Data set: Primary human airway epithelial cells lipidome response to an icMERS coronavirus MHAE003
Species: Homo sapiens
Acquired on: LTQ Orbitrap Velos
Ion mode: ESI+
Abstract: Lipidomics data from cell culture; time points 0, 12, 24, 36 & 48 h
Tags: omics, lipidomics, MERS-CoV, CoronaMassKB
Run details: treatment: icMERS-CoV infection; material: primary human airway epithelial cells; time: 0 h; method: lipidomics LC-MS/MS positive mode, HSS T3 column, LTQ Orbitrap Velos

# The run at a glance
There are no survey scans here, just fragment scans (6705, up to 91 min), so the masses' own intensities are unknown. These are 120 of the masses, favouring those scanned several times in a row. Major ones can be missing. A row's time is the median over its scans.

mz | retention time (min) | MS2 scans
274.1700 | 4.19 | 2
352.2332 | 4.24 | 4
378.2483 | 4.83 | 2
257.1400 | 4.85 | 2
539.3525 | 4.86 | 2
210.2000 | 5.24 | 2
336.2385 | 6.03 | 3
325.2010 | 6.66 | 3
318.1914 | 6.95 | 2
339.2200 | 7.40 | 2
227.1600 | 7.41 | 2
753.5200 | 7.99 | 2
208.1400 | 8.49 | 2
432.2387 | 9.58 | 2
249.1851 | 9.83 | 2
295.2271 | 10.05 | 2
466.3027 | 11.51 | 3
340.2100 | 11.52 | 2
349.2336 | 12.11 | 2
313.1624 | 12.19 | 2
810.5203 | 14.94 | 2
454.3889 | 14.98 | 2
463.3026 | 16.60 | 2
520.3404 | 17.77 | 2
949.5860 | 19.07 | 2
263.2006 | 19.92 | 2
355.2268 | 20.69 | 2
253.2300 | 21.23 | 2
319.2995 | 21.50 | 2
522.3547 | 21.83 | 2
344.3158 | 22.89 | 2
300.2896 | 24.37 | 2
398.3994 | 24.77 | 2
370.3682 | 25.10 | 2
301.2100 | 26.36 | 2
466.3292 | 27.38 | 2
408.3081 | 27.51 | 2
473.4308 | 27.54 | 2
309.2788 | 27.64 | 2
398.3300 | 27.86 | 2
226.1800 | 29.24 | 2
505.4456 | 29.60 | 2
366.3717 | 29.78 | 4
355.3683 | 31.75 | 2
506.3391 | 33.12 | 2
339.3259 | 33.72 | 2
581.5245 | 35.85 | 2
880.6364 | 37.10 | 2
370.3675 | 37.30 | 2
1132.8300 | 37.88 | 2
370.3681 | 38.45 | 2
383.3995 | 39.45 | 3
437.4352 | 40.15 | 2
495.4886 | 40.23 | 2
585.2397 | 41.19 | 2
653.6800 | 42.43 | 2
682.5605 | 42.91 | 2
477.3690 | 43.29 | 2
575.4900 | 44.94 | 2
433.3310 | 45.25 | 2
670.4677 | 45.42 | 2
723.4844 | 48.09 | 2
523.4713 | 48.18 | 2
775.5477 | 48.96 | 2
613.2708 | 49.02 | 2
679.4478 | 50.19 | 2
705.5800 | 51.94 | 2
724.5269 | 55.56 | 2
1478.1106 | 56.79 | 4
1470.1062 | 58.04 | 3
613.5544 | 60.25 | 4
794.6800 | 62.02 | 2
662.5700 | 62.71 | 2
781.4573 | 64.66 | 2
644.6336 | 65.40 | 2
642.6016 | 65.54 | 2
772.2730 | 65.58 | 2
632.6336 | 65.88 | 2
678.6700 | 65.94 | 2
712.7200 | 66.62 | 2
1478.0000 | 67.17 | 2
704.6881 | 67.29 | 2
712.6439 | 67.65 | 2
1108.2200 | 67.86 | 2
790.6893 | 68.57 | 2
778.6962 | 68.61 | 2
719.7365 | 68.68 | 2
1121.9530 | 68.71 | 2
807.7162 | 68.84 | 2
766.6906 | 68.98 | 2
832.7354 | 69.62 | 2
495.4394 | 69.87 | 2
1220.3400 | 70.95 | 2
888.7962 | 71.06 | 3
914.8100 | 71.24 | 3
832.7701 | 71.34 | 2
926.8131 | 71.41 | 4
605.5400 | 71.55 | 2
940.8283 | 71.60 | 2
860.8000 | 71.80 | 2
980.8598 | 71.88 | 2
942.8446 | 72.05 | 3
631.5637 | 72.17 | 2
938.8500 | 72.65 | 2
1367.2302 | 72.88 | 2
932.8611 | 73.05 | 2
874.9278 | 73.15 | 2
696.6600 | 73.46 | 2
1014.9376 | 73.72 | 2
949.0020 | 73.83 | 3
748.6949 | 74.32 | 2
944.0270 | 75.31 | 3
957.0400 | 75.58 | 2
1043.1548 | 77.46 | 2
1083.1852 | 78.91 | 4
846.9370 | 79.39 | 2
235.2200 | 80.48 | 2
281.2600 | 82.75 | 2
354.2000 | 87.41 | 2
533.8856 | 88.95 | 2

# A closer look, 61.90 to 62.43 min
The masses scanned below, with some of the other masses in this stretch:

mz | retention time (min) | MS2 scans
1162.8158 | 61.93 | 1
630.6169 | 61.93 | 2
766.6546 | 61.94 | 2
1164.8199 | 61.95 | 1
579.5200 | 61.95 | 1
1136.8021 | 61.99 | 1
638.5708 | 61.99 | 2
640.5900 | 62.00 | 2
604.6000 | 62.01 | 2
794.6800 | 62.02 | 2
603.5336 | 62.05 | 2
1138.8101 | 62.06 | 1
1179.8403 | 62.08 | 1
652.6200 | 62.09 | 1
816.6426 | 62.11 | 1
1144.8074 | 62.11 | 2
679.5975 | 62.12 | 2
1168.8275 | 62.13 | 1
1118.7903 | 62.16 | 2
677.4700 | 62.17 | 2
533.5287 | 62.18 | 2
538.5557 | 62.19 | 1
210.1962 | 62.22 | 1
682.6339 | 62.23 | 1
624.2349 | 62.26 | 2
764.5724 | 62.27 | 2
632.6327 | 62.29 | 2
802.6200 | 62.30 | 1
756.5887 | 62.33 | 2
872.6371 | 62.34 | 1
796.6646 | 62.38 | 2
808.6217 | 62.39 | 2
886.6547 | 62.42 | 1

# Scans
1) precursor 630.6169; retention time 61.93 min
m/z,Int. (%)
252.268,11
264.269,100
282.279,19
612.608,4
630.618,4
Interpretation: [M+H-H2O]+ of Cer 18:1;O2/24:1, C42H81NO3 (rule-based lipid annotation). Double-bond positions are not determined.
Peak formulas, by exact mass: 630.618 precursor | 612.608 C42H78NO+ loss of H2O | 282.279 C18H36NO+ | 264.269 C18H34N+ | 252.268 C17H34N+

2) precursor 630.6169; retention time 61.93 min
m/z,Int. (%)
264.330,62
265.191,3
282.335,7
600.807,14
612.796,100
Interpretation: Ion formula C42H80NO2+; adduct and structure open. This scan alone may not settle the call. Some main peaks are unassigned, so the spectrum may be mixed.

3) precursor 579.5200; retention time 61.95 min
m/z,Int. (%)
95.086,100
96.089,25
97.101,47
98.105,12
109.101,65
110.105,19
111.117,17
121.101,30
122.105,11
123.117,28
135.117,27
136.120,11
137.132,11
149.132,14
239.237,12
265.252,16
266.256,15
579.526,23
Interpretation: Fragments with one fitting formula: 149.132 C11H17+, 137.132 C10H17+, 135.117 C10H15+, 123.117 C9H15+, 121.101 C9H13+, 111.117 C8H15+, 109.101 C8H13+, 97.101 C7H13+, 95.086 C7H11+.

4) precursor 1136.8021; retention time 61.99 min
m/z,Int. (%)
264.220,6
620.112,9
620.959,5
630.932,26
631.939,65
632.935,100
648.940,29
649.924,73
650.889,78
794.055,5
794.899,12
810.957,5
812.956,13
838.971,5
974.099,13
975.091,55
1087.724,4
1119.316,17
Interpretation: Tentative composition C60H112NO18+. The selected precursor is its M+2 isotope peak.

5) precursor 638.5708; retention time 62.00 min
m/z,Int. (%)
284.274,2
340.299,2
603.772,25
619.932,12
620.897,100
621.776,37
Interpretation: Ion formula C39H76NO5+; adduct and structure open. This scan alone may not settle the call. Some main peaks are unassigned, so the spectrum may be mixed.

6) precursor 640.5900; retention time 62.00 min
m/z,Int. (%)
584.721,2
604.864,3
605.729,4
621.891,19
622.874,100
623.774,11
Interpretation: Ion formula C39H78NO5+; adduct and structure open. This scan alone may not settle the call. Some main peaks are unassigned, so the spectrum may be mixed.

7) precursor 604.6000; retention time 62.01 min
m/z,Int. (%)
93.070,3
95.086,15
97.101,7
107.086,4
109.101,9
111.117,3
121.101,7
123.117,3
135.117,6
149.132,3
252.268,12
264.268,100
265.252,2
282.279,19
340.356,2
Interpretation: Cer 18:1;O2/22:0, C40H79NO3, [M+H-H2O]+; ceramide by its class-specific fragments.
Peak formulas, by exact mass: 282.279 C18H36NO+ | 264.268 C18H34N+ | 252.268 C17H34N+ | 135.117 C10H15+ | 121.101 C9H13+ | 109.101 C8H13+ | 97.101 C7H13+ | 95.086 C7H11+

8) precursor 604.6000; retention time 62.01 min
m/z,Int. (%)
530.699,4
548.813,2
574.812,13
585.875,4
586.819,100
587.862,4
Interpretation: Ion formula C40H78NO2+; adduct and structure open. This scan alone may not settle the call. Some main peaks are unassigned, so the spectrum may be mixed.

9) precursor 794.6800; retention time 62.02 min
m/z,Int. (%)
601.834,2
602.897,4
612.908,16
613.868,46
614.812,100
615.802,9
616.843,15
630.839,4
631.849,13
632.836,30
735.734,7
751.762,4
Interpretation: Tentative composition C48H90NO7+. The selected precursor is its M+2 isotope peak.

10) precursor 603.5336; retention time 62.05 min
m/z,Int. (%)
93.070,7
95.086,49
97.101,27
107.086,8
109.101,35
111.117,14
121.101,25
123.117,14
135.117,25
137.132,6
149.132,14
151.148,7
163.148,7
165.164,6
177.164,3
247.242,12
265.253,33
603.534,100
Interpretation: C39H71O4+; most likely C39H72O5 as [M+H-H2O]+. No structure assigned. Confidence 0.96. Class: Glycerolipids.
Peak formulas, by exact mass: 603.534 precursor | 265.253 C18H33O+ | 247.242 C18H31+ | 177.164 C13H21+ | 165.164 C12H21+ | 163.148 C12H19+ | 151.148 C11H19+ | 149.132 C11H17+ | 137.132 C10H17+ | 135.117 C10H15+ | 123.117 C9H15+ | 121.101 C9H13+ | 111.117 C8H15+ | 109.101 C8H13+ | 107.086 C8H11+ | 97.101 C7H13+ | 95.086 C7H11+ | 93.070 C7H9+

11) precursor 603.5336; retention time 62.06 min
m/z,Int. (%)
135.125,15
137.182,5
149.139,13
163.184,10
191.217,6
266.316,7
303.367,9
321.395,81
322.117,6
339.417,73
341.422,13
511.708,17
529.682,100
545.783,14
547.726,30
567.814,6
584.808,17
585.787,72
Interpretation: Ion formula C39H71O4+; adduct and structure open. This scan alone may not settle the call.

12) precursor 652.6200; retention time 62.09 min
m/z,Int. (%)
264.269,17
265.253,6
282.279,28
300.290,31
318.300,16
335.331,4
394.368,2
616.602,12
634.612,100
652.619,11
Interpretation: A weak lead: Cer 41:1;O3, C41H81NO4, [M+H]+. Confidence 0.54.
Peak formulas, by exact mass: 652.619 precursor | 634.612 C41H80NO3+ loss of H2O | 616.602 C41H78NO2+ loss of 2 H2O | 318.300 C18H40NO3+ | 300.290 C18H38NO2+ | 282.279 C18H36NO+ | 265.253 C18H33O+ | 264.269 C18H34N+

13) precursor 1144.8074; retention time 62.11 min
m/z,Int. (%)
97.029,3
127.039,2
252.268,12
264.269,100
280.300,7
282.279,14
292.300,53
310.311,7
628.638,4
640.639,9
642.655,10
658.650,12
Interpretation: Tentative composition C62H114NO17+. Confidence 0.76.
Peak formulas, by exact mass: 658.650 C44H84NO2+ | 642.655 C44H84NO+ | 640.639 C44H82NO+ | 310.311 C20H40NO+ | 292.300 C20H38N+ | 282.279 C18H36NO+ | 280.300 C19H38N+ | 264.269 C18H34N+ | 252.268 C17H34N+

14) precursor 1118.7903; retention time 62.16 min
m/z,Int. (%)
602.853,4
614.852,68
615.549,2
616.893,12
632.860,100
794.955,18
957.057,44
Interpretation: Ion formula C60H112NO17+; adduct and structure open. This scan alone may not settle the call. Some main peaks are unassigned, so the spectrum may be mixed.

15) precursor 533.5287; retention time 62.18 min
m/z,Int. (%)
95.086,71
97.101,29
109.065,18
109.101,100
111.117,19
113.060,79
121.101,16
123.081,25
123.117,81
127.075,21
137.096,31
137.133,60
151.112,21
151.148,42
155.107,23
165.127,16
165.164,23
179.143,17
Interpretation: Ion formula C36H69O2+; adduct and structure open. Confidence 0.93.
Peak formulas, by exact mass: 179.143 C12H19O+ | 165.164 C12H21+ | 165.127 C11H17O+ | 155.107 C9H15O2+ | 151.148 C11H19+ | 151.112 C10H15O+ | 137.133 C10H17+ | 137.096 C9H13O+ | 127.075 C7H11O2+ | 123.117 C9H15+ | 123.081 C8H11O+ | 121.101 C9H13+ | 113.060 C6H9O2+ | 111.117 C8H15+ | 109.101 C8H13+ | 109.065 C7H9O+ | 97.101 C7H13+ | 95.086 C7H11+

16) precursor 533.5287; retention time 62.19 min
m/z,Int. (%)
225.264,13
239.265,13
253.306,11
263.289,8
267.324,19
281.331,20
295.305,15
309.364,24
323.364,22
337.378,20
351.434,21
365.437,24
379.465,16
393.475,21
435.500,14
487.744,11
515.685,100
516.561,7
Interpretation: Tentative composition C36H69O2+. Some main peaks are unassigned, so the spectrum may be mixed.

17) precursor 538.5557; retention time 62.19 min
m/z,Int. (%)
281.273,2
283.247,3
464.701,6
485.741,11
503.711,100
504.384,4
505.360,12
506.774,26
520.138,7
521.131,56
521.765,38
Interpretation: Tentative composition C35H72NO2+. This scan alone may not settle the call.

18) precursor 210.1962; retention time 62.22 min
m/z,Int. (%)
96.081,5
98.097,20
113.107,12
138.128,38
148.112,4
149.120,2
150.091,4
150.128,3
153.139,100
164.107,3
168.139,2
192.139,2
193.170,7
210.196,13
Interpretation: C12H24N3+; most likely C12H23N3 as [M+H]+. No structure assigned. Confidence 0.85.
Peak formulas, by exact mass: 210.196 precursor | 193.170 C12H21N2+ loss of NH3 | 153.139 C9H17N2+ loss of C3H7N | 138.128 C9H16N+ loss of C3H8N2 | 113.107 C6H13N2+ loss of C6H11N | 98.097 C6H12N+ | 96.081 C6H10N+

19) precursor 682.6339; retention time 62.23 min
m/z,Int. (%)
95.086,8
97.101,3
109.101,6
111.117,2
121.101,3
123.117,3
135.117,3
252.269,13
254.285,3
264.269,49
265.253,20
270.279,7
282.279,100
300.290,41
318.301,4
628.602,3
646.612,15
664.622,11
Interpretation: A weak lead: Cer 42:1;O4, C42H83NO5, [M+H]+. Confidence 0.55.
Peak formulas, by exact mass: 664.622 C42H82NO4+ loss of H2O | 646.612 C42H80NO3+ loss of 2 H2O | 300.290 C18H38NO2+ | 282.279 C18H36NO+ | 270.279 C17H36NO+ | 265.253 C18H33O+ | 264.269 C18H34N+ | 252.269 C17H34N+ | 109.101 C8H13+ | 95.086 C7H11+

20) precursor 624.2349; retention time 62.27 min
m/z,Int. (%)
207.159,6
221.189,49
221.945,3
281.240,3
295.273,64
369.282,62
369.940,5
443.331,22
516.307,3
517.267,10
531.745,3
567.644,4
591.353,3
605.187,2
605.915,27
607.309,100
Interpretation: Likely siloxane background ion. This scan alone may not settle the call. Confidence 0.93.

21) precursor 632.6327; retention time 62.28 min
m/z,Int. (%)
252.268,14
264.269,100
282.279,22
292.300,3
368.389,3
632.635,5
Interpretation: [M+H-H2O]+ of Cer 18:1;O2/24:0, C42H83NO3 (rule-based lipid annotation). Double-bond positions are not determined.
Peak formulas, by exact mass: 632.635 precursor | 282.279 C18H36NO+ | 264.269 C18H34N+ | 252.268 C17H34N+

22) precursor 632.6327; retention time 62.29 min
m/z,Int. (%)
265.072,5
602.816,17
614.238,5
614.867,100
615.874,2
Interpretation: Ion formula C42H82NO2+; adduct and structure open. This scan alone may not settle the call. Some main peaks are unassigned, so the spectrum may be mixed.

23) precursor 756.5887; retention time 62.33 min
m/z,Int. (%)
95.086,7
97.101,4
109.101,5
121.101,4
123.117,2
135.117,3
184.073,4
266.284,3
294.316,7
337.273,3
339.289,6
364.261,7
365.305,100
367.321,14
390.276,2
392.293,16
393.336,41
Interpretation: Ion formula C43H83NO7P+; adduct and structure open. Confidence 1.00. Class: Glycerophospholipids.
Peak formulas, by exact mass: 393.336 C25H45O3+ | 367.321 C23H43O3+ | 365.305 C23H41O3+ | 339.289 C21H39O3+ | 294.316 C20H40N+ | 184.073 C5H15NO4P+ | 109.101 C8H13+ | 97.101 C7H13+ | 95.086 C7H11+

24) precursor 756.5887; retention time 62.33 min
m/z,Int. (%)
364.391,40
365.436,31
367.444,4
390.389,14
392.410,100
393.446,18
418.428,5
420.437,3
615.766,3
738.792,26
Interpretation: Ion formula C43H83NO7P+; adduct and structure open. This scan alone may not settle the call. Some main peaks are unassigned, so the spectrum may be mixed.

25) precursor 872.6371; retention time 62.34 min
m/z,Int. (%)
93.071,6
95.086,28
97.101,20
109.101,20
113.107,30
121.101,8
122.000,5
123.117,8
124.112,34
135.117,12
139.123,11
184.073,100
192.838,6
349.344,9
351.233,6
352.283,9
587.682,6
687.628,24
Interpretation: C48H91NO10P+; most likely C48H90NO10P as [M+H]+. No structure assigned. Confidence 0.87.
Peak formulas, by exact mass: 687.628 C45H83O4+ | 352.283 C21H38NO3+ | 351.233 C24H31O2+ | 349.344 C24H45O+ | 184.073 C5H15NO4P+ | 135.117 C10H15+ | 124.112 C8H14N+ | 123.117 C9H15+ | 122.000 C2H5NO3P+ | 121.101 C9H13+ | 109.101 C8H13+ | 97.101 C7H13+ | 95.086 C7H11+ | 93.071 C7H9+

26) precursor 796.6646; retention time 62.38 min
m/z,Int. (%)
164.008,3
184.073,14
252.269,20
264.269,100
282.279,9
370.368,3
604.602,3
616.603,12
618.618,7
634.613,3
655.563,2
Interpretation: Level 3: HexCer 18:1;O2/23:1 | C47H89NO8 | [M+H]+. Double-bond positions are not determined.
Peak formulas, by exact mass: 618.618 C41H80NO2+ | 616.603 C41H78NO2+ | 282.279 C18H36NO+ | 264.269 C18H34N+ | 252.269 C17H34N+

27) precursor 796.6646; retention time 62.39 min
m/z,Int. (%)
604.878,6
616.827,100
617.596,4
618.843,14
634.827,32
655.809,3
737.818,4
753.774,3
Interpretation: Ion formula C47H90NO8+; adduct and structure open. This scan alone may not settle the call. Some main peaks are unassigned, so the spectrum may be mixed.

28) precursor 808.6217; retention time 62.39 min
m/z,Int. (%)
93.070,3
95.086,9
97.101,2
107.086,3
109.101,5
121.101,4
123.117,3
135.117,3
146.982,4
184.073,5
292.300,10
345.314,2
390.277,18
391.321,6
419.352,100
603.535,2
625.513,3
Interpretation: Tentative composition C47H87NO7P+. Confidence 0.83. Class: Glycerophospholipids.
Peak formulas, by exact mass: 419.352 C27H47O3+ | 391.321 C25H43O3+ | 292.300 C20H38N+ | 184.073 C5H15NO4P+ | 121.101 C9H13+ | 109.101 C8H13+ | 95.086 C7H11+

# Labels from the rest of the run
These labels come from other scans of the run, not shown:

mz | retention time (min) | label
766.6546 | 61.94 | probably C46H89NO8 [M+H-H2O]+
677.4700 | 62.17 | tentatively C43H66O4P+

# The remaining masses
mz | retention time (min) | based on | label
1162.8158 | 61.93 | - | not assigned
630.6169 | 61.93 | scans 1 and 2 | Cer 18:1;O2/24:1, C42H81NO3 [M+H-H2O]+
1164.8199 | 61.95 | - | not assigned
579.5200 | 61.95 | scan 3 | not assigned
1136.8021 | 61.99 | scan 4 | perhaps an isotope peak of C60H112NO18+
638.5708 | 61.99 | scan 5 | probably C39H76NO5+ (the spectrum may be mixed)
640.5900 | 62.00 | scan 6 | probably C39H78NO5+ (the spectrum may be mixed)
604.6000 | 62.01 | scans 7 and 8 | Cer 18:1;O2/22:0, C40H79NO3 [M+H-H2O]+
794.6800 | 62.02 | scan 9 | perhaps an isotope peak of C48H90NO7+
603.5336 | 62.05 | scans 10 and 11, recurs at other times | probably C39H72O5 [M+H-H2O]+ (perhaps background, or a peak's tail)
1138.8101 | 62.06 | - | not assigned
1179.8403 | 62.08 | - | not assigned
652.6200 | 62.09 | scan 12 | tentatively Cer 41:1;O3, C41H81NO4 [M+H]+
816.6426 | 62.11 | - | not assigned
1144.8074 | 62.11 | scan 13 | tentatively C62H114NO17+
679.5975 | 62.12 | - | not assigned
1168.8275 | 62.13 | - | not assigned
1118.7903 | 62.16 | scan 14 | probably C60H112NO17+ (the spectrum may be mixed)
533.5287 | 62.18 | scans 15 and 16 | C36H69O2+
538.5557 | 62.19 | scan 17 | tentatively C35H72NO2+
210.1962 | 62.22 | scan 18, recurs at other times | probably C12H23N3 [M+H]+ (perhaps background, or a peak's tail)
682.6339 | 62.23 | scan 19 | tentatively Cer 42:1;O4, C42H83NO5 [M+H]+
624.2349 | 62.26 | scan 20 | probably a siloxane background ion
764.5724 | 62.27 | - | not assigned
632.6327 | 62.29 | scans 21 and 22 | Cer 18:1;O2/24:0, C42H83NO3 [M+H-H2O]+
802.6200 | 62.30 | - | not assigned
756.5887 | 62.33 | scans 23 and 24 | C43H83NO7P+
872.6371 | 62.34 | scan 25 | probably C48H90NO10P [M+H]+
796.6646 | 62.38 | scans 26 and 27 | HexCer 18:1;O2/23:1, C47H89NO8 [M+H]+
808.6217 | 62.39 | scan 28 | tentatively C47H87NO7P+
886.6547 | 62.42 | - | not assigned